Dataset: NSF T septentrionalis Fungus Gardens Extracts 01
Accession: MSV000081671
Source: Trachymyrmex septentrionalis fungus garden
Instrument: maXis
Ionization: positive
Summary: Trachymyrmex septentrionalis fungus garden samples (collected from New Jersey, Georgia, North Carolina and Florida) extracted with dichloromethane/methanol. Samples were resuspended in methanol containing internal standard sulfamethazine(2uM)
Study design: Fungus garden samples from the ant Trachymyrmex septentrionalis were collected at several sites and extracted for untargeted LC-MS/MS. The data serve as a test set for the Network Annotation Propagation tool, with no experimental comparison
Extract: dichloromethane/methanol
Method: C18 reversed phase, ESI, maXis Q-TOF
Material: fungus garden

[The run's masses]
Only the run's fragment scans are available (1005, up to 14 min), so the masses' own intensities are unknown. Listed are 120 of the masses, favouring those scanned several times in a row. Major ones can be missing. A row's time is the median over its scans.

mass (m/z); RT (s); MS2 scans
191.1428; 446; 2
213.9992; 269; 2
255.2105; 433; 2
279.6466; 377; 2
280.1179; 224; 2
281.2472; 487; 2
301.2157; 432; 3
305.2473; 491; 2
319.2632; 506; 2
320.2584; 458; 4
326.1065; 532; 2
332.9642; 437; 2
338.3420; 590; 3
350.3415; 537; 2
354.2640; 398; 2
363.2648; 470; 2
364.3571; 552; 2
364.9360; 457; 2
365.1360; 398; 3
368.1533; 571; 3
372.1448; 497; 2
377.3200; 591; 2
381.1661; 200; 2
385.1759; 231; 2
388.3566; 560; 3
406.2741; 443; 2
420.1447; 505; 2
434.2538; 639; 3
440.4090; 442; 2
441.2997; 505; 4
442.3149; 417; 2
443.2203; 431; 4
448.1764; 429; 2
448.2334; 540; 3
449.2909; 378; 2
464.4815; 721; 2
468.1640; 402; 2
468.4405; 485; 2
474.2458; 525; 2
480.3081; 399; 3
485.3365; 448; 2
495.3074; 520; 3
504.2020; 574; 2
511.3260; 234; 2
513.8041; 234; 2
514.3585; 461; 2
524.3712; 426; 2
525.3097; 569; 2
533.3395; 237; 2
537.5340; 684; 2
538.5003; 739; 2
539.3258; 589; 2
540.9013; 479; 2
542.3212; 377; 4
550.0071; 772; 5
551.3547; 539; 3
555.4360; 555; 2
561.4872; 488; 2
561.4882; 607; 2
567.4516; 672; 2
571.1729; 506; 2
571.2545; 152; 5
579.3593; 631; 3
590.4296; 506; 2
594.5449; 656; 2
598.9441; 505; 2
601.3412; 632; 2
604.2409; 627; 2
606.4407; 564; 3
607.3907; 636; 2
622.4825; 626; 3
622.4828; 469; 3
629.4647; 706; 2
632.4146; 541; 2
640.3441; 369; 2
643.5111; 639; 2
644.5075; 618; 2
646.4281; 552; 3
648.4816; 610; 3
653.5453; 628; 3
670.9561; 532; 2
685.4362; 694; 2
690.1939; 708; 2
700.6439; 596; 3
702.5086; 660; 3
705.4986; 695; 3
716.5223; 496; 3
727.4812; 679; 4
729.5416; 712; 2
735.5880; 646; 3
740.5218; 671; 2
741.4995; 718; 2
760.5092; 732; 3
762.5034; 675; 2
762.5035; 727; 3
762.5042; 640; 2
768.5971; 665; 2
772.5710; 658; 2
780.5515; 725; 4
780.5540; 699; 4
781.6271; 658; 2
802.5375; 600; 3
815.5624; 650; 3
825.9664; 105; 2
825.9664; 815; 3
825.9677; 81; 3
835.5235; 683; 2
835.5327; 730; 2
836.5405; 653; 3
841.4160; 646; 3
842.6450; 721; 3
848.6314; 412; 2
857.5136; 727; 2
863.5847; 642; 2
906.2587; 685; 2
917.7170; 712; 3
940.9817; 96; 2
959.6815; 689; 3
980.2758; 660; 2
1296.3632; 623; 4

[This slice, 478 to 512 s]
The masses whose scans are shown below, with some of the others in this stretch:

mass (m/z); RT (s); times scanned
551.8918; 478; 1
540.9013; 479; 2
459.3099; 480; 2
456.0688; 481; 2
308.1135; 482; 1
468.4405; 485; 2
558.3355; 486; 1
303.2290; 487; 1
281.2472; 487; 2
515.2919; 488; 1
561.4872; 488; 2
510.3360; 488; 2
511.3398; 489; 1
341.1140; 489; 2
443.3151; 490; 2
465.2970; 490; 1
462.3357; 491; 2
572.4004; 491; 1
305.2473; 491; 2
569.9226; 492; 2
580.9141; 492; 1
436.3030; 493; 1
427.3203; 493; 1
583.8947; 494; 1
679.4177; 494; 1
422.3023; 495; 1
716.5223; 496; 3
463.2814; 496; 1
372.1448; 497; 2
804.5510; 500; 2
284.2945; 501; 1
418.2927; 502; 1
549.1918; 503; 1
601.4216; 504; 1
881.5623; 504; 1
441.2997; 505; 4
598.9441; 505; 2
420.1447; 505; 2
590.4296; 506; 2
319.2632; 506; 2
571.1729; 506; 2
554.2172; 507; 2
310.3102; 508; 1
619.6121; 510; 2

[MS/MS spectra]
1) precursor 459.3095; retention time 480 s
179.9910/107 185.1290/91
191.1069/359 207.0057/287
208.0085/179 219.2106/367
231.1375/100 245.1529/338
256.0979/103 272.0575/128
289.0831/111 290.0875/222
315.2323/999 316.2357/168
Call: Ion formula probably C28H43O5+. Confidence 0.70.
Chance of each structure for C28H42O5 [M+H]+:
  0.34 Chaxine B, CC(C)C(C)C=CC(C)C1CCC2C(=CC(=O)OC3(C)CCC(O)CC3=O)C(=O)CCC21C
  0.07 CC(C)C(C)C=CC(C)C1CCC2C(=CC(=O)OC3CCC(C)(O)C(=O)C3)C(=O)CCC21C
  0.59 none of these
Peak formulas, by exact mass:
  191.1069 = C12H15O2+
  219.2106 = C16H27+
  231.1375 = C15H19O2+
  245.1529 = C16H21O2+
  315.2323 = C21H31O2+ (loss of C7H12O3)

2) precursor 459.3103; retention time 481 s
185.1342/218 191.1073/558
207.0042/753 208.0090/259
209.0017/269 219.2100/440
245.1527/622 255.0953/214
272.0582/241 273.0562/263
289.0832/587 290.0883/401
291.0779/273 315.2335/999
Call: Ion formula probably C28H43O5+. Some main peaks are unassigned, so the spectrum may be mixed.

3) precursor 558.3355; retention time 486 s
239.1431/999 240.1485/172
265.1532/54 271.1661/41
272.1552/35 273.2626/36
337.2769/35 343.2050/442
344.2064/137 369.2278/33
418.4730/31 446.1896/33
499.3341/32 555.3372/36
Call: Ion formula probably C39H44NO2+. Confidence 0.62.
Peak formulas, by exact mass:
  239.1431 = C17H19O+
  343.2050 = C25H27O+

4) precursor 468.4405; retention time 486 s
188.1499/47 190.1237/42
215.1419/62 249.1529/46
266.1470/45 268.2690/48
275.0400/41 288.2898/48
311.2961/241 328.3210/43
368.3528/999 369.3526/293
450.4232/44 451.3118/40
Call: Ion formula C29H58NO3+; adduct and structure open. A better scan would help confirm this. Confidence 0.96.
Peak formulas, by exact mass:
  288.2898 = C17H38NO2+ (loss of C12H20O)
  328.3210 = C20H42NO2+ (loss of C9H16O)
  368.3528 = C23H46NO2+ (loss of C6H12O)
  369.3526 = C27H45+

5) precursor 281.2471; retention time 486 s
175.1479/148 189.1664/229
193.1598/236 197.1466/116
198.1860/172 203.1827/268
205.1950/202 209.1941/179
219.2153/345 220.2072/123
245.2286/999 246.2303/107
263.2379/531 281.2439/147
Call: Likely formula C18H32O2 ([M+H]+, ion C18H33O2+).

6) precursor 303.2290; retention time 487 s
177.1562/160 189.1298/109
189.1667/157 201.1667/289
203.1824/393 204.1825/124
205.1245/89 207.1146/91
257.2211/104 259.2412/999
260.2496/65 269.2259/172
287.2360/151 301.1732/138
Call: Elutes with scan 5, and together they fit one molecule, C18H32O2, as [M+H]+ there and [M+Na]+ here. The ion is then C18H32NaO2+.

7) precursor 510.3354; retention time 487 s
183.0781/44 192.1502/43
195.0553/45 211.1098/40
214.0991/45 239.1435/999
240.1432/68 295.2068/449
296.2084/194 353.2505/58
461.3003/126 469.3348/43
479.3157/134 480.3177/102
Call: Likely formula C35H40O2 ([M+NH4]+, ion C35H44NO2+). A better scan would help confirm this. Confidence 0.70.
Peak formulas, by exact mass:
  239.1435 = C17H19O+
  295.2068 = C21H27O+
  479.3157 = C34H41NO+•

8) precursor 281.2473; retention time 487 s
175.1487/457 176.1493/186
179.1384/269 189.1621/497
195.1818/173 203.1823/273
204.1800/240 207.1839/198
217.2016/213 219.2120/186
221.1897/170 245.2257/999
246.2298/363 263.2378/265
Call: Likely formula C18H32O2 ([M+H]+, ion C18H33O2+). Some main peaks are unassigned, so the spectrum may be mixed.

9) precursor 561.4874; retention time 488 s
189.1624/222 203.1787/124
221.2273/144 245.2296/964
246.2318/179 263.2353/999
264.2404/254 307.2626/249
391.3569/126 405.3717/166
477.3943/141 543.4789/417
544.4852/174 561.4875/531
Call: Elutes with scan 5, and the two masses fit one molecule, C18H32O2, as [M+H]+ there and [2M+H]+ here. That would make the ion C36H65O4+.

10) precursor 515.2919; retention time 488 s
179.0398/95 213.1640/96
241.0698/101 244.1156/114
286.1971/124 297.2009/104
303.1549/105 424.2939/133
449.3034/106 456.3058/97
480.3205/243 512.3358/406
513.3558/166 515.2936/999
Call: Appears at about the same time as scan 7, and together they fit one molecule, C35H40O2, as [M+NH4]+ there and [M+Na]+ here. So this ion is probably C35H40NaO2+.

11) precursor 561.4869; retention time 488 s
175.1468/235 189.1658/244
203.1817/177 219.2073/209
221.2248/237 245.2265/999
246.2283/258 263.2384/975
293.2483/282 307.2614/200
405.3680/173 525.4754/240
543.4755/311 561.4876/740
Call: Appears at about the same time as scan 5, and the two masses fit one molecule, C18H32O2, as [M+H]+ there and [2M+H]+ here. The ion is then C36H65O4+.

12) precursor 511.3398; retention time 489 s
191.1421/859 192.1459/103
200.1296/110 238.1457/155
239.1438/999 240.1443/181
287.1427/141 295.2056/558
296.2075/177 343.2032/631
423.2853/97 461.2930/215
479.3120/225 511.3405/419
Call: Ion formula probably C30H48NaO5+. A better scan would help confirm this. Confidence 0.79.
Peak formulas, by exact mass:
  191.1421 = C13H19O+
  239.1438 = C17H19O+
  295.2056 = C21H27O+
  423.2853 = C26H40NaO3+ (loss of C4H8O2)
  479.3120 = C29H44NaO4+ (loss of CH4O)
  511.3405 = precursor

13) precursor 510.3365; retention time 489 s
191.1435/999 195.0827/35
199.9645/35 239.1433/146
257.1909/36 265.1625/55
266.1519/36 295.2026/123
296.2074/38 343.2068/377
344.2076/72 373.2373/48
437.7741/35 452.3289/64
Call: Likely formula C35H40O2 ([M+NH4]+, ion C35H44NO2+). A better scan would help confirm this. Confidence 0.70.
Peak formulas, by exact mass:
  191.1435 = C13H19O+
  239.1433 = C17H19O+
  343.2068 = C25H27O+ (loss of C10H17NO)
  452.3289 = C33H42N+ (loss of C2H2O2)

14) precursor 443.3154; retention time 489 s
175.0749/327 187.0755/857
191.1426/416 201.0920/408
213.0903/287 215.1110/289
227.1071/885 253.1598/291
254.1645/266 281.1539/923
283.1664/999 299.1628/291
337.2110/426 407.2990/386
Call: Ion formula probably C28H43O4+. Some main peaks are unassigned, so the spectrum may be mixed.

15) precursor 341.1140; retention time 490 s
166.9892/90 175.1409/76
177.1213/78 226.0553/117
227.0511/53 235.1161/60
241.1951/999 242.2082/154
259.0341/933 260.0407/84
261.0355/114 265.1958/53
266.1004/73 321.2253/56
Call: Ion formula C19H21N2S2+; adduct and structure open. A better scan would help confirm this. Some main peaks are unassigned, so the spectrum may be mixed.

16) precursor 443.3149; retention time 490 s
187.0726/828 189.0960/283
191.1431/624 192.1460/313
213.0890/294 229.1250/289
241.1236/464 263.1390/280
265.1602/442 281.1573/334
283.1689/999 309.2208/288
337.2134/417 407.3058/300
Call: Ion formula C28H43O4+; adduct and structure open. Some main peaks are unassigned, so the spectrum may be mixed.

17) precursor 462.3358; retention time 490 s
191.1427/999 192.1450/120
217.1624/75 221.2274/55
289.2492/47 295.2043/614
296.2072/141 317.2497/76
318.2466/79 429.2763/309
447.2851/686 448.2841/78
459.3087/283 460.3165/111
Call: Likely formula C31H40O2 ([M+NH4]+, ion C31H44NO2+).

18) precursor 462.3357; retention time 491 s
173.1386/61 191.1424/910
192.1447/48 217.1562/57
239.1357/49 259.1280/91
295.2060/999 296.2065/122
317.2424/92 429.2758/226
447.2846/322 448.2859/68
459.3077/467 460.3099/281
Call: Likely formula C31H40O2 ([M+NH4]+, ion C31H44NO2+). Confidence 0.74.
Peak formulas, by exact mass:
  191.1424 = C13H19O+
  295.2060 = C21H27O+ (loss of C10H17NO)

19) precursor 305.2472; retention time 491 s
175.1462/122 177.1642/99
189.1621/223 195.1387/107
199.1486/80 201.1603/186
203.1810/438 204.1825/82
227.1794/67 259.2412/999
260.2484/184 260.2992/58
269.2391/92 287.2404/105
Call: Likely formula C20H32O2 ([M+H]+, ion C20H33O2+). A better scan would help confirm this. Confidence 0.73.
Chance of each structure for C20H32O2 [M+H]+:
  0.16 8(14)-Abietenic acid, CC(C)C1C=C2CCC3C(C)(C(=O)O)CCCC3(C)C2CC1
  0.05 CCC1(C)CCC2(C)C(CCC3C4(C)CCCC32OC4=O)C1
  0.05 8-Abietenic acid, CC(C)C1CCC2=C(CCC3C(C)(C(=O)O)CCCC23C)C1
  0.74 none of these
Peak formulas, by exact mass:
  177.1642 = C13H21+ (loss of C7H12O2)
  195.1387 = C12H19O2+ (loss of C8H14)
  227.1794 = C17H23+
  259.2412 = C19H31+ (loss of CH2O2)
  260.2484 = C19H32+•

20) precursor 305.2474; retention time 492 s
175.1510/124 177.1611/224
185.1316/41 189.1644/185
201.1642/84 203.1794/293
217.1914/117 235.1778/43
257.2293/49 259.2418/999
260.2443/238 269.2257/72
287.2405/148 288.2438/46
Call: Ion formula C20H33O2+; adduct and structure open. A better scan would help confirm this. Confidence 0.96.
Chance of each structure for C20H32O2 [M+H]+:
  0.10 8(14)-Abietenic acid, CC(C)C1C=C2CCC3C(C)(C(=O)O)CCCC3(C)C2CC1
  0.05 8-Abietenic acid, CC(C)C1CCC2=C(CCC3C(C)(C(=O)O)CCCC23C)C1
  0.04 CCC1(C)C=C2CCC3C(C)(C(=O)O)CCCC3(C)C2CC1
  0.81 none of these
Peak formulas, by exact mass:
  189.1644 = C14H21+ (loss of C6H12O2)
  201.1642 = C15H21+ (loss of C5H12O2)
  203.1794 = C15H23+ (loss of C5H10O2)
  259.2418 = C19H31+ (loss of CH2O2)
  269.2257 = C20H29+ (loss of 2 H2O)

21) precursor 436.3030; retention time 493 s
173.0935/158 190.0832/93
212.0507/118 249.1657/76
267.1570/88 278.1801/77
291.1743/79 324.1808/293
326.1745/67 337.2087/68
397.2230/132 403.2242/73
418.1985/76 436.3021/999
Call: Ion formula probably C23H43NNaO5+.

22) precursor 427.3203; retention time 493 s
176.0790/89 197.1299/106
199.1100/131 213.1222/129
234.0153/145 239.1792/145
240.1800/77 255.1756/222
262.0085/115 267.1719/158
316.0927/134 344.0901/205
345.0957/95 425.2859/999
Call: Ion formula C28H43O3+; adduct and structure open. A better scan would help confirm this. Some main peaks are unassigned, so the spectrum may be mixed.

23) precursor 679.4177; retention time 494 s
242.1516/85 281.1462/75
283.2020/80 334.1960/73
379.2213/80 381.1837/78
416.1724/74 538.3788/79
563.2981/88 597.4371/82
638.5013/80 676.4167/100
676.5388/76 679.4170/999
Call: Ion formula C39H60NaO8+; adduct and structure open. This ion alone may not settle the call.

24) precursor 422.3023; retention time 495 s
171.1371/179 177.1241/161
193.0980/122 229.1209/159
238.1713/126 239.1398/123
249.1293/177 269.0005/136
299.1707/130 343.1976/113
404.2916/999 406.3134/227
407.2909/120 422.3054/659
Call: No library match. Candidate ion formulas, none certain: C26H41NNaO2+ 0.19; C23H40N3O4+ 0.17. Precursor loses H2O to 404.2916.

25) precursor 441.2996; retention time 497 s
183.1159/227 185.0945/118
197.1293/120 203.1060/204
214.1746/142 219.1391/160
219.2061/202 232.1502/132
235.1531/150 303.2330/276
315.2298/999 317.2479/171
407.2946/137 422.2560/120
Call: Ion formula C28H41O4+; adduct and structure open.

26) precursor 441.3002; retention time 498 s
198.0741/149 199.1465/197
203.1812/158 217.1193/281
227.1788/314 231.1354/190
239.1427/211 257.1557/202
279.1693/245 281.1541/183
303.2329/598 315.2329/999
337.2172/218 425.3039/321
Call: Ion formula probably C28H41O4+.

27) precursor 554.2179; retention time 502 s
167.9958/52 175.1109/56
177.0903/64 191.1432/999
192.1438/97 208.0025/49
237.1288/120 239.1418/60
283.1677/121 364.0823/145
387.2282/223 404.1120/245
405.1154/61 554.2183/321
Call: Ion formula probably C34H36NO2S2+. Confidence 0.59.
Peak formulas, by exact mass:
  175.1109 = C12H15O+
  177.0903 = C11H13O2+
  191.1432 = C13H19O+
  239.1418 = C17H19O+
  283.1677 = C19H23O2+
  364.0823 = C21H18NOS2+ (loss of C13H18O)
  554.2183 = precursor

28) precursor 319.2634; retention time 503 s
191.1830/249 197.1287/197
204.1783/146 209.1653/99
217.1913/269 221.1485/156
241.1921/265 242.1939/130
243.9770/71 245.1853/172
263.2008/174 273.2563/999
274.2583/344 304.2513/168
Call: Ion formula probably C21H35O2+. Some main peaks are unassigned, so the spectrum may be mixed.

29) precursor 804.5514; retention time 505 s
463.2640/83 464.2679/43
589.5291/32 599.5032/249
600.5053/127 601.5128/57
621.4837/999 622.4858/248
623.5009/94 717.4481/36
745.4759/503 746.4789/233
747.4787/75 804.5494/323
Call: Tentatively the lipid PC 36:4 (C44H80NO8P, [M+Na]+). Confidence 0.54.
Peak formulas, by exact mass:
  745.4759 = C41H71NaO8P+ (loss of C3H9N)
  804.5494 = precursor

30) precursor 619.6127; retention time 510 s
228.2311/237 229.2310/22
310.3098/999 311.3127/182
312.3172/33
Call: Ion formula probably C40H79N2O2+. Confidence 0.77.
Peak formulas, by exact mass:
  228.2311 = C14H30NO+
  310.3098 = C20H40NO+

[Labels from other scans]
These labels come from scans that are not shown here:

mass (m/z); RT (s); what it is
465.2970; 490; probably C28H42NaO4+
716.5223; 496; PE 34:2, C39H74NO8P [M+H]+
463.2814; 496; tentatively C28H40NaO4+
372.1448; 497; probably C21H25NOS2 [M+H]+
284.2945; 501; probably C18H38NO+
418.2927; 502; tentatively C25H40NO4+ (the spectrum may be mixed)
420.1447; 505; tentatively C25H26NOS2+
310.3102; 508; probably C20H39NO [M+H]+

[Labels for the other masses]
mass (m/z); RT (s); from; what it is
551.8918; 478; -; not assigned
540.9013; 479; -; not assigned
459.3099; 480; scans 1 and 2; tentatively C28H43O5+
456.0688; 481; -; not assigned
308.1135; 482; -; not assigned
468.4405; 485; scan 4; probably C29H58NO3+
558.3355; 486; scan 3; tentatively C39H44NO2+
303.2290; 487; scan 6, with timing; probably [M+Na]+ of the molecule that gives 281.2472 (C18H32O2)
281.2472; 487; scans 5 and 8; probably C18H32O2 [M+H]+
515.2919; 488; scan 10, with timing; probably [M+Na]+ of the molecule that gives 510.3360 (C35H40O2)
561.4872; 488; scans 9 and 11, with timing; probably [2M+H]+ of the molecule that gives 281.2472 (C18H32O2)
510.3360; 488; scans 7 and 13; probably C35H40O2 [M+NH4]+
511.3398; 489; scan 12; tentatively C30H48NaO5+
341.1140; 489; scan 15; probably C19H21N2S2+ (the spectrum may be mixed)
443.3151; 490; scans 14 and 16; tentatively C28H43O4+ (the spectrum may be mixed)
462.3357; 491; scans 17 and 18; probably C31H40O2 [M+NH4]+
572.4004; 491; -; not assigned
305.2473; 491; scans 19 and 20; probably C20H32O2 [M+H]+
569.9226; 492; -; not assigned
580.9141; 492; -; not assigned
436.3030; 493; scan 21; tentatively C23H43NNaO5+
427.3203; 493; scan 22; probably C28H43O3+ (the spectrum may be mixed)
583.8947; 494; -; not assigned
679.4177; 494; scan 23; probably C39H60NaO8+
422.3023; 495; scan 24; not assigned
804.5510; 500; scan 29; tentatively PC 36:4, C44H80NO8P [M+Na]+
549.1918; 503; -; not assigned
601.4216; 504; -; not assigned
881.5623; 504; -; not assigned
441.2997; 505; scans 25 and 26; probably C28H41O4+
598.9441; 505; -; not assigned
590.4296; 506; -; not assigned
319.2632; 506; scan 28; tentatively C21H35O2+ (the spectrum may be mixed)
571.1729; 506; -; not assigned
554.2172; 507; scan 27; tentatively C34H36NO2S2+
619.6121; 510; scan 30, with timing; probably [2M+H]+ of the molecule that gives 310.3102 (C20H39NO)

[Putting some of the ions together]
- At 487 s, 3 masses probably come from one molecule, C18H32O2: 281.2472 [M+H]+, 303.2290 [M+Na]+ and 561.4872 [2M+H]+.
- At 488 s, 2 masses probably come from one molecule, C35H40O2: 510.3360 [M+NH4]+ and 515.2919 [M+Na]+.
- At 508 s, 2 masses probably come from one molecule, C20H39NO: 310.3102 [M+H]+ and 619.6121 [2M+H]+.